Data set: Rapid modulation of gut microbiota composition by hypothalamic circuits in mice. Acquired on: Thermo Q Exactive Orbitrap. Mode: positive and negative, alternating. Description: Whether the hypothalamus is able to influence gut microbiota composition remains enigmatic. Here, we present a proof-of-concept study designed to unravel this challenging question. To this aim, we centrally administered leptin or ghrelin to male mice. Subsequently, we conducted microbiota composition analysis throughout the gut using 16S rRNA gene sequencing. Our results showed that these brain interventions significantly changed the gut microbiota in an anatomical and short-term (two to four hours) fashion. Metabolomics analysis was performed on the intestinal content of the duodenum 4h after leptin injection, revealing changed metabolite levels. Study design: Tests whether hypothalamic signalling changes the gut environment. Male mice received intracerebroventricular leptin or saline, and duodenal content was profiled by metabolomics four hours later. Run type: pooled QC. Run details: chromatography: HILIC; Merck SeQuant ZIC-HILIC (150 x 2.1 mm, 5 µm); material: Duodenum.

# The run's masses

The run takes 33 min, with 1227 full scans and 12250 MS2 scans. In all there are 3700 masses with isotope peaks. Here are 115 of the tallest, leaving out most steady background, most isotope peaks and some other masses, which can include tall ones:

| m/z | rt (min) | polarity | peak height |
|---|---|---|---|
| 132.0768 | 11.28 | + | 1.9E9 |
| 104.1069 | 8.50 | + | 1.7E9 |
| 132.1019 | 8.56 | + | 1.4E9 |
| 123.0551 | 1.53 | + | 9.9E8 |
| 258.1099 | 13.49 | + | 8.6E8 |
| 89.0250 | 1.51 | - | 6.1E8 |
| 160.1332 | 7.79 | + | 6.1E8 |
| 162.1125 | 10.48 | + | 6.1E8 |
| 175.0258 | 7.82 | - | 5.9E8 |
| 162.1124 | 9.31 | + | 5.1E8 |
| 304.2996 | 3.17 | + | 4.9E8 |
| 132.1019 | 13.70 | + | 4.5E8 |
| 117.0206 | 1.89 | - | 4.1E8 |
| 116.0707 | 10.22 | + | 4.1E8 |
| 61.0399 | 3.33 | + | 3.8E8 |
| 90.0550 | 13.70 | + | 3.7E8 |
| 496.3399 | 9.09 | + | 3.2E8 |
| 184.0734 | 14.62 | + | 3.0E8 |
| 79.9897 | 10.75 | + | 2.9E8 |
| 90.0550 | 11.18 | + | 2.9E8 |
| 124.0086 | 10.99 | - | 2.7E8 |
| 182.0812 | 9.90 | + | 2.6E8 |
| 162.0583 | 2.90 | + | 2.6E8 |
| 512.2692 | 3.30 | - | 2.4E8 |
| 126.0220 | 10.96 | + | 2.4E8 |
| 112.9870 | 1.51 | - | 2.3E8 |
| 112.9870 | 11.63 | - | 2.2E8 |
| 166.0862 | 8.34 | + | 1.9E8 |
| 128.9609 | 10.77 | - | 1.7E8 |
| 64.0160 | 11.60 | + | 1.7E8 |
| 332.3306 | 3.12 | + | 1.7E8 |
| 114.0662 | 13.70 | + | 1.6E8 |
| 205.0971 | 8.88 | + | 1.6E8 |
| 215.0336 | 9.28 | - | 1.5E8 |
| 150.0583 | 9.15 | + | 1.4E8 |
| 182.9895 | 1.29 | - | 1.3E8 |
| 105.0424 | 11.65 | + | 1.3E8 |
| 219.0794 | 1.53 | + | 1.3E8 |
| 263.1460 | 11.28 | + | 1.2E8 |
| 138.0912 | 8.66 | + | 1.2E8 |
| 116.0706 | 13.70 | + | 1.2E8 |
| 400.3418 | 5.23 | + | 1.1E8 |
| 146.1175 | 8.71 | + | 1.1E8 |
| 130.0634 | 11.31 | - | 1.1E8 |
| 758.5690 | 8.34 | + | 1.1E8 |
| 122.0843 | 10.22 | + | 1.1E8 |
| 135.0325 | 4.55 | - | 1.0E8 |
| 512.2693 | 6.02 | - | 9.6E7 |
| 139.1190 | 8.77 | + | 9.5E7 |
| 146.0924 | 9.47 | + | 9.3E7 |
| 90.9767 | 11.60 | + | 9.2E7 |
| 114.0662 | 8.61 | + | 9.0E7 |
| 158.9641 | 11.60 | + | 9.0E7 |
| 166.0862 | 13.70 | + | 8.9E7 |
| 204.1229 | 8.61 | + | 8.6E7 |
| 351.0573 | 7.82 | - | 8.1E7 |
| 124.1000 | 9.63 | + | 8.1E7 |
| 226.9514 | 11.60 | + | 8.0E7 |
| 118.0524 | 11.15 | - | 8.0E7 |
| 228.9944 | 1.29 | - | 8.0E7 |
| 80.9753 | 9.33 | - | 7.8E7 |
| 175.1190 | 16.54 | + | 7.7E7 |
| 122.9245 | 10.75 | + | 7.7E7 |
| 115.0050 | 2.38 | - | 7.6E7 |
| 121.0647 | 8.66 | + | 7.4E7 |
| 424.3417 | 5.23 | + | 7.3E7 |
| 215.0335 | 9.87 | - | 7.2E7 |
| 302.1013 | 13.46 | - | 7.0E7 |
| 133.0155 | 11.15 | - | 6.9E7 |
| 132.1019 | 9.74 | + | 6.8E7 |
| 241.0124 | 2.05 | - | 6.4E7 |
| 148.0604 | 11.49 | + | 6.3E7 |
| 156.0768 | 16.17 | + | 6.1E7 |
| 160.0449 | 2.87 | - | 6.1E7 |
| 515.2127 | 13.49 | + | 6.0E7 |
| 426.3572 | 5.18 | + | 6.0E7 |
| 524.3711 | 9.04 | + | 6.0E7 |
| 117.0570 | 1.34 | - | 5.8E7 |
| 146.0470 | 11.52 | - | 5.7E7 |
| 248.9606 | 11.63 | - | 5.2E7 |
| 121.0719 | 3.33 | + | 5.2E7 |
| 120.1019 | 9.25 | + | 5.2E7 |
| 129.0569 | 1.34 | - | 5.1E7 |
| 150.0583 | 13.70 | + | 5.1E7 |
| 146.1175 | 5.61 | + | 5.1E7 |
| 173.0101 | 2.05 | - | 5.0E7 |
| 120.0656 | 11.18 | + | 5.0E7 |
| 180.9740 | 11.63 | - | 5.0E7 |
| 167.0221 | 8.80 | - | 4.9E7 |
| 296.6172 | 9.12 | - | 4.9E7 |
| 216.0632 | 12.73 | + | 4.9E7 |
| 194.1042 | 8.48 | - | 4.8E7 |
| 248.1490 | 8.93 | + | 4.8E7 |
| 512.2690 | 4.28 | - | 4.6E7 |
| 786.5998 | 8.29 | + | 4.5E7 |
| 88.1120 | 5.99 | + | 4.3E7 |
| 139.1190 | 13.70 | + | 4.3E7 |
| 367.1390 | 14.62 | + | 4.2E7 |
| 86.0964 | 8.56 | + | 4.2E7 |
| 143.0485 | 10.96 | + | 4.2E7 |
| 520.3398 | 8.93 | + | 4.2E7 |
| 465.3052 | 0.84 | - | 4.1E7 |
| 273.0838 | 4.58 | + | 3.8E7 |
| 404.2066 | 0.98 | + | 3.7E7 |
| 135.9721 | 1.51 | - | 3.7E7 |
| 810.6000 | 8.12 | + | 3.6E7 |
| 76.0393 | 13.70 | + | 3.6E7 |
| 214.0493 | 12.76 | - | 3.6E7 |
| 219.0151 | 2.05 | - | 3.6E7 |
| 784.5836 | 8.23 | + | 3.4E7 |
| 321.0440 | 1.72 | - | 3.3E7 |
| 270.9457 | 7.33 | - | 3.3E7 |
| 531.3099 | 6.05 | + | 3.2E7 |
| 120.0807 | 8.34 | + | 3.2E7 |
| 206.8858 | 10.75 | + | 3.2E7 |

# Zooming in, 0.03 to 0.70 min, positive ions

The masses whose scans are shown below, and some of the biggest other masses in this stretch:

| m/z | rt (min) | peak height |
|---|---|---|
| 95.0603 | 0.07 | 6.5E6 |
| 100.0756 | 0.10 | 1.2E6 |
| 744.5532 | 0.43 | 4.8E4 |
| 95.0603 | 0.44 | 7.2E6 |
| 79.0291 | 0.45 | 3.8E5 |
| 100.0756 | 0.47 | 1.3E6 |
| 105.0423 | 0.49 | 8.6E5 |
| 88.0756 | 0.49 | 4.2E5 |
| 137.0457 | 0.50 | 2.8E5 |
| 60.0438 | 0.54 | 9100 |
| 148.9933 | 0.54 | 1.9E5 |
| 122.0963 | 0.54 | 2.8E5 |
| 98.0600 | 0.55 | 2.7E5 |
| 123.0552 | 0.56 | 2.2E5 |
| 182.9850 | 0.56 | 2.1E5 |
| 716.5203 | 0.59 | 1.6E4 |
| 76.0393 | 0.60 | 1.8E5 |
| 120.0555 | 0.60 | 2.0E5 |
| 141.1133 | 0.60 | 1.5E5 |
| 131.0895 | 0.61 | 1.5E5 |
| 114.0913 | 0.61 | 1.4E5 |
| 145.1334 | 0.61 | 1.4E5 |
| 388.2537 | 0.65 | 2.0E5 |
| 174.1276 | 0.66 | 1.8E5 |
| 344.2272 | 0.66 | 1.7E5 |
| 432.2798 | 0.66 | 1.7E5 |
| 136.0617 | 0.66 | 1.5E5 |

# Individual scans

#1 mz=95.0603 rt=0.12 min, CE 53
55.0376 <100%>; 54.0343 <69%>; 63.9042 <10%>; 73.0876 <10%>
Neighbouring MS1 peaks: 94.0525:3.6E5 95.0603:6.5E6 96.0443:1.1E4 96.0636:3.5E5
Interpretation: Ion formula probably C5H7N2+. Some main peaks are unassigned, so the spectrum may be mixed.

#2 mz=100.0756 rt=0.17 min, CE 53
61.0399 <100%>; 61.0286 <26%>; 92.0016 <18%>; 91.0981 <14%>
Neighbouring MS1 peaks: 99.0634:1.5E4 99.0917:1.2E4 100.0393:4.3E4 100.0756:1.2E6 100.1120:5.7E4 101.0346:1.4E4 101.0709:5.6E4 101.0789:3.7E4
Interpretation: Ion formula probably C5H10NO+. Some main peaks are unassigned, so the spectrum may be mixed.

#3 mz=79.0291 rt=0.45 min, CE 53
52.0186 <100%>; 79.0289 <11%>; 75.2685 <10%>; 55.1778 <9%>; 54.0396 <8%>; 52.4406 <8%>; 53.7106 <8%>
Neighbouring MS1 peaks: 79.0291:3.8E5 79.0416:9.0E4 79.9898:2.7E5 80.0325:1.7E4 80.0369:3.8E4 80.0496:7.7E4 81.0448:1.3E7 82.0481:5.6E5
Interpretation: Ion C4H3N2+, likely [M+H]+ of C4H2N2; structure open. A better scan would help confirm this. (p = 0.89).
Peak assignments: 52.0186 = C3H2N+ (HCN lost); 79.0289 = precursor

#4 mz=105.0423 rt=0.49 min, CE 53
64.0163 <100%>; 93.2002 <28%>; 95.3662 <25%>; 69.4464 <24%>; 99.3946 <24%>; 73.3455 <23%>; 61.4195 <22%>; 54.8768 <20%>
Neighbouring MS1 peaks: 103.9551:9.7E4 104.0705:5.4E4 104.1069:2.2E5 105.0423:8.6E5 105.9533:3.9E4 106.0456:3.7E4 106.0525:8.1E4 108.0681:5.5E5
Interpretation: Composition C4H6N2Na+; not identified further. Another ion of the same compound would help confirm this. Some main peaks are unassigned, so the spectrum may be mixed.

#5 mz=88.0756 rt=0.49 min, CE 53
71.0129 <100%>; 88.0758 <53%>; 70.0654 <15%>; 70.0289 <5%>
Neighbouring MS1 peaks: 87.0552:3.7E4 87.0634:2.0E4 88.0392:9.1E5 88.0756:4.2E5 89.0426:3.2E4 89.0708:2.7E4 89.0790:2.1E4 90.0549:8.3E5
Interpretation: Composition C4H10NO+; not identified further. A better scan would help confirm this. Some main peaks are unassigned, so the spectrum may be mixed. The spectrum may be mixed.

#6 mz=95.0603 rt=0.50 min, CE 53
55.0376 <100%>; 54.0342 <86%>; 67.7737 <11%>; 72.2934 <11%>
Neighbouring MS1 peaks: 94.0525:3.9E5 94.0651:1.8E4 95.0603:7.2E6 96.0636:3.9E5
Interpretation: Composition C5H7N2+; not identified further. Some main peaks are unassigned, so the spectrum may be mixed.

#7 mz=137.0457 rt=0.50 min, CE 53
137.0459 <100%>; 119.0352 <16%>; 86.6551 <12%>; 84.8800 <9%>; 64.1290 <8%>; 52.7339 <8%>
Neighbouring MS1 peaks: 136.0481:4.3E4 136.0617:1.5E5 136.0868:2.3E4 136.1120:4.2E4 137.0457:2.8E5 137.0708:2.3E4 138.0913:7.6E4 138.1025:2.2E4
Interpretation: Composition C5H5N4O+; not identified further. A better scan would help confirm this.

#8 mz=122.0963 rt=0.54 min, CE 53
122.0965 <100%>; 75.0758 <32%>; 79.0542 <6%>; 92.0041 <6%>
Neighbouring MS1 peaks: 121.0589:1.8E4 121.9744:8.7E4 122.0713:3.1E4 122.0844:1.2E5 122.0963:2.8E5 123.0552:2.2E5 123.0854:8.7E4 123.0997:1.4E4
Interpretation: Ion formula probably C8H12N+.

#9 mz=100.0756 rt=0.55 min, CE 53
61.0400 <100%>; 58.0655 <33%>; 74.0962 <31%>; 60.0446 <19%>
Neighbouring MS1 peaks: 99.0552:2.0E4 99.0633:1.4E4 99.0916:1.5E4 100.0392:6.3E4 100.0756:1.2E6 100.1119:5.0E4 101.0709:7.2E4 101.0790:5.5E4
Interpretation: Ion C5H10NO+, likely [M+H]+ of C5H9NO; structure open. Some main peaks are unassigned, so the spectrum may be mixed.

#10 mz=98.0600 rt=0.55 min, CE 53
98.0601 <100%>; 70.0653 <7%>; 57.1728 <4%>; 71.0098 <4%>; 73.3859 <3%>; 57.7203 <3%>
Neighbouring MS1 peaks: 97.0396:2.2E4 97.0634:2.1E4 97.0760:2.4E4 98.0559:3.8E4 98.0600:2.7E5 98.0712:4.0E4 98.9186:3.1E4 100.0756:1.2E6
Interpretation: Composition C5H8NO+; not identified further. A better scan would help confirm this.

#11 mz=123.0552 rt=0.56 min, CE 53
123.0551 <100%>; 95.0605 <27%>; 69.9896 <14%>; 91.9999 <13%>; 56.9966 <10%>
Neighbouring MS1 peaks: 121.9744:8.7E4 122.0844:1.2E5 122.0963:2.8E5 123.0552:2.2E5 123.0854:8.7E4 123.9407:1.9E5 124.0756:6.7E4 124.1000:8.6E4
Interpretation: Composition C6H7N2O+; not identified further.

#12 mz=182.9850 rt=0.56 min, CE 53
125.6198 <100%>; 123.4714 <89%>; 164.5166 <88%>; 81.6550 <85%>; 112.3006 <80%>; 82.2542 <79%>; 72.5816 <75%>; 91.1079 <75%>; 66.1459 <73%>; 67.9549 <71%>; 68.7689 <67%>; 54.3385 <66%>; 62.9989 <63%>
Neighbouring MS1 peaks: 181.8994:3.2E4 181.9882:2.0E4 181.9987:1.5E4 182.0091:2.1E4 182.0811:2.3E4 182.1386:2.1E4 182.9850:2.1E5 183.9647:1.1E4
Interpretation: Reads as inorganic or metal-containing ion. A better scan would help confirm this. (p = 0.78)

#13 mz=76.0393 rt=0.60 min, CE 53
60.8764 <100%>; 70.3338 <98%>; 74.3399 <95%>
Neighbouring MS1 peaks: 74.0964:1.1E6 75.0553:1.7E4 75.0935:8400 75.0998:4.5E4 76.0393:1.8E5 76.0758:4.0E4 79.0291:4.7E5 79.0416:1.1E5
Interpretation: Ion formula probably C2H6NO2+. A better scan would help confirm this. Some main peaks are unassigned, so the spectrum may be mixed.

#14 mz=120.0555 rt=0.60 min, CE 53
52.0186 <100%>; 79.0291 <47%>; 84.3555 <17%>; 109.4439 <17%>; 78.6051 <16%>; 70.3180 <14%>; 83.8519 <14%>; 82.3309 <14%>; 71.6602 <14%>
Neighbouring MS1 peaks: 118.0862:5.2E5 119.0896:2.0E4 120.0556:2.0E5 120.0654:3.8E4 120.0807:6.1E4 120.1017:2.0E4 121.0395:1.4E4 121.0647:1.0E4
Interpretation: Composition C6H6N3+; not identified further. (p = 1.00).
Peak assignments: 52.0186 = C3H2N+ (C3H4N2 lost); 79.0291 = C4H3N2+ (C2H3N lost)

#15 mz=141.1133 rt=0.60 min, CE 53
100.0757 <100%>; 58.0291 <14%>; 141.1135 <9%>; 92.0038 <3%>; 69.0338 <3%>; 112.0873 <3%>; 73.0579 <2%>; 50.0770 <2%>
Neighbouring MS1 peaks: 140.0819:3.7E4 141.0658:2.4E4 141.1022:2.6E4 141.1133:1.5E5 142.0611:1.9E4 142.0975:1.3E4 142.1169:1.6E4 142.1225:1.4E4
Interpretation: Ion formula probably C6H13N4+.

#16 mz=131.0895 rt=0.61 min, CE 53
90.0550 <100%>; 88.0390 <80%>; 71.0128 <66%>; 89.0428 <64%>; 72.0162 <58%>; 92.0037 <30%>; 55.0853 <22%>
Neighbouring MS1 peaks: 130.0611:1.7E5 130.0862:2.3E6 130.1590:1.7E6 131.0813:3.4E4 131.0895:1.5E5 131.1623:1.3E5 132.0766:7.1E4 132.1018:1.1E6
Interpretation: Ion C6H12NO2+, likely [M+H]+ of C6H11NO2; structure open. The selected precursor is its M+1 isotope peak. (p = 0.89) The spectrum may be mixed.

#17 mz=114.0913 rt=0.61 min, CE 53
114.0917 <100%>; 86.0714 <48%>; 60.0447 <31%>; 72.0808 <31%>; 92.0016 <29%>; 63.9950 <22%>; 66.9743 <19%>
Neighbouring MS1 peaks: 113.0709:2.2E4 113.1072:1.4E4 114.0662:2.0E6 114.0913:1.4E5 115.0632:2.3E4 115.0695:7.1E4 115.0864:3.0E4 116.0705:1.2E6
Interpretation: Ion formula probably C6H12NO+. The spectrum may be mixed.

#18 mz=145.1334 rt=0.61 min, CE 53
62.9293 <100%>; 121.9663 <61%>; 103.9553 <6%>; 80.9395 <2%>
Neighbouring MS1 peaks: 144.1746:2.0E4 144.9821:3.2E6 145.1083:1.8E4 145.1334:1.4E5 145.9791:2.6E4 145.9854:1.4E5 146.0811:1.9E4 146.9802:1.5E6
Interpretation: Composition C7H17N2O+; not identified further. Another ion of the same compound would help confirm this. Some main peaks are unassigned, so the spectrum may be mixed. The spectrum may be mixed.

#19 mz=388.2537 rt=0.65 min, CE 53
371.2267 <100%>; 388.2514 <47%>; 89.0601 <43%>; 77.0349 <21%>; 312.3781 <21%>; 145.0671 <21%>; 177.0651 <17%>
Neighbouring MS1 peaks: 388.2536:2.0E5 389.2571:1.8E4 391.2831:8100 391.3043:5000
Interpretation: Ion formula probably C16H38NO9+.

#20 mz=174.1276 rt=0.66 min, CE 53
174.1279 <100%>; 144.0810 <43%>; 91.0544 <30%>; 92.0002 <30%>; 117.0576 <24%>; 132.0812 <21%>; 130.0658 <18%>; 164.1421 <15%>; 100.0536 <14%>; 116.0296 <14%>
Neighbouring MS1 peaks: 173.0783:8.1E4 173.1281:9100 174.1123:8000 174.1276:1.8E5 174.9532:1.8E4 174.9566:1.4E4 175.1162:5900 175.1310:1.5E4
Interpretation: Ion C12H16N+, likely [M+H]+ of C12H15N; structure open. (p = 0.75).
Candidates for C12H15N [M+H]+, with the chance of each: 2,2,4-Trimethyl-1,2-dihydroquinoline, CC1=CC(C)(C)Nc2ccccc21 33%; 3-butyl-1H-indole, CCCCc1c[nH]c2ccccc12 7%; 2-ethyl-6-methyl-3,4-dihydroquinoline, CCC1=Nc2ccc(C)cc2CC1 3%; none of these 57%
Peak assignments: 91.0544 = C7H7+ (C5H9N lost); 117.0576 = C8H7N+•; 130.0658 = C9H8N+ (C3H8 lost); 132.0812 = C9H10N+ (C3H6 lost); 144.0810 = C10H10N+ (C2H6 lost); 174.1279 = precursor

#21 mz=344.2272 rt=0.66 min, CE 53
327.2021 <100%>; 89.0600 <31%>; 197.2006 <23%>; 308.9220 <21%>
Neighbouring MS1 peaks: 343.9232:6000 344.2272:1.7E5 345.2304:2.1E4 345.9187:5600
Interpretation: [M+NH4]+ of C14H30O8, probably heptaethylene glycol, OCCOCCOCCOCCOCCOCCOCCO. A better scan would help confirm this. (p = 0.88).
Candidates for C14H30O8 [M+NH4]+, with the chance of each: heptaethylene glycol, OCCOCCOCCOCCOCCOCCOCCO 88%; none of these 12%
Peak assignments: 89.0600 = C4H9O2+ (*CCOCCO); 327.2021 = C14H31O8+ (NH3 lost)

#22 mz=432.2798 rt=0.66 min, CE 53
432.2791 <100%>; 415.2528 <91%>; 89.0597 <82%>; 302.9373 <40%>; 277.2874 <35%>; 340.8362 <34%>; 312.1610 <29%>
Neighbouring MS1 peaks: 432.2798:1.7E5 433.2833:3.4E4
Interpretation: Ion formula probably C18H42NO10+. A better scan would help confirm this.

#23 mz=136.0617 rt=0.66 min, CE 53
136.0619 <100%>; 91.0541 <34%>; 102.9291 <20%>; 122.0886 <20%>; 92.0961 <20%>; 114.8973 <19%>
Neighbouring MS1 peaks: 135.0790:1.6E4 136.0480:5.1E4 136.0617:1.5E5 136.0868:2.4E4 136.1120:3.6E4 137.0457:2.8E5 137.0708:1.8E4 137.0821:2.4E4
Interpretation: Ion formula probably C5H6N5+.

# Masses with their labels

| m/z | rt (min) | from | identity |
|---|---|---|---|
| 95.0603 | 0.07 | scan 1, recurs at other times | tentatively C5H7N2+ (the spectrum may be mixed) (perhaps background, or a peak's tail) |
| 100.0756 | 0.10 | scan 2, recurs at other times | tentatively C5H10NO+ (the spectrum may be mixed) (perhaps background, or a peak's tail) |
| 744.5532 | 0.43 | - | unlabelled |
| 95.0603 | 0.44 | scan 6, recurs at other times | probably C5H7N2+ (the spectrum may be mixed) (perhaps background, or a peak's tail) |
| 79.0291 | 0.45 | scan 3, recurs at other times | probably C4H2N2 [M+H]+ (perhaps background, or a peak's tail) |
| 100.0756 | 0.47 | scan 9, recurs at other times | probably C5H9NO [M+H]+ (the spectrum may be mixed) (perhaps background, or a peak's tail) |
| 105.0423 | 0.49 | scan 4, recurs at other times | probably C4H6N2Na+ (the spectrum may be mixed) (perhaps background, or a peak's tail) |
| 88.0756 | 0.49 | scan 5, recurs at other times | probably C4H10NO+ (the spectrum may be mixed) (perhaps background, or a peak's tail) |
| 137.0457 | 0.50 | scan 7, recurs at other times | probably C5H5N4O+ (perhaps background, or a peak's tail) |
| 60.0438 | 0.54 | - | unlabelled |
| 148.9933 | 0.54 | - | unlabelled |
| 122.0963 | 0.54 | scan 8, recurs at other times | tentatively C8H12N+ (perhaps background, or a peak's tail) |
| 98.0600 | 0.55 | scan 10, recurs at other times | probably C5H8NO+ (perhaps background, or a peak's tail) |
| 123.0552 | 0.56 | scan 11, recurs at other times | probably C6H7N2O+ (perhaps background, or a peak's tail) |
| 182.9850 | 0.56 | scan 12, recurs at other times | probably an inorganic or metal-containing ion (perhaps background, or a peak's tail) |
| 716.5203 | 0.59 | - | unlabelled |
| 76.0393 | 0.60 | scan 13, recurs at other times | tentatively C2H6NO2+ (the spectrum may be mixed) (perhaps background, or a peak's tail) |
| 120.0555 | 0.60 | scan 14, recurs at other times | C6H6N3+ (perhaps background, or a peak's tail) |
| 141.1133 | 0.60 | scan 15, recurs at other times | tentatively C6H13N4+ (perhaps background, or a peak's tail) |
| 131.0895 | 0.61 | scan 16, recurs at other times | perhaps an isotope peak of C6H12NO2+ (perhaps background, or a peak's tail) |
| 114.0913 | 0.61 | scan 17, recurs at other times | tentatively C6H12NO+ (the spectrum may be mixed) (perhaps background, or a peak's tail) |
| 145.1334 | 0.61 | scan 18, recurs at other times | probably C7H17N2O+ (the spectrum may be mixed) (perhaps background, or a peak's tail) |
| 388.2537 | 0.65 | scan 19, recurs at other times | tentatively C16H38NO9+ (perhaps background, or a peak's tail) |
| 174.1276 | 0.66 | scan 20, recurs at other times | probably C12H15N [M+H]+ (perhaps background, or a peak's tail) |
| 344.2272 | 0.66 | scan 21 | likely heptaethylene glycol, C14H30O8 [M+NH4]+, usually a lab contaminant |
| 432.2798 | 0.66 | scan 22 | tentatively C18H42NO10+ |
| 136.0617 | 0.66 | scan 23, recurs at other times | tentatively C5H6N5+ (perhaps background, or a peak's tail) |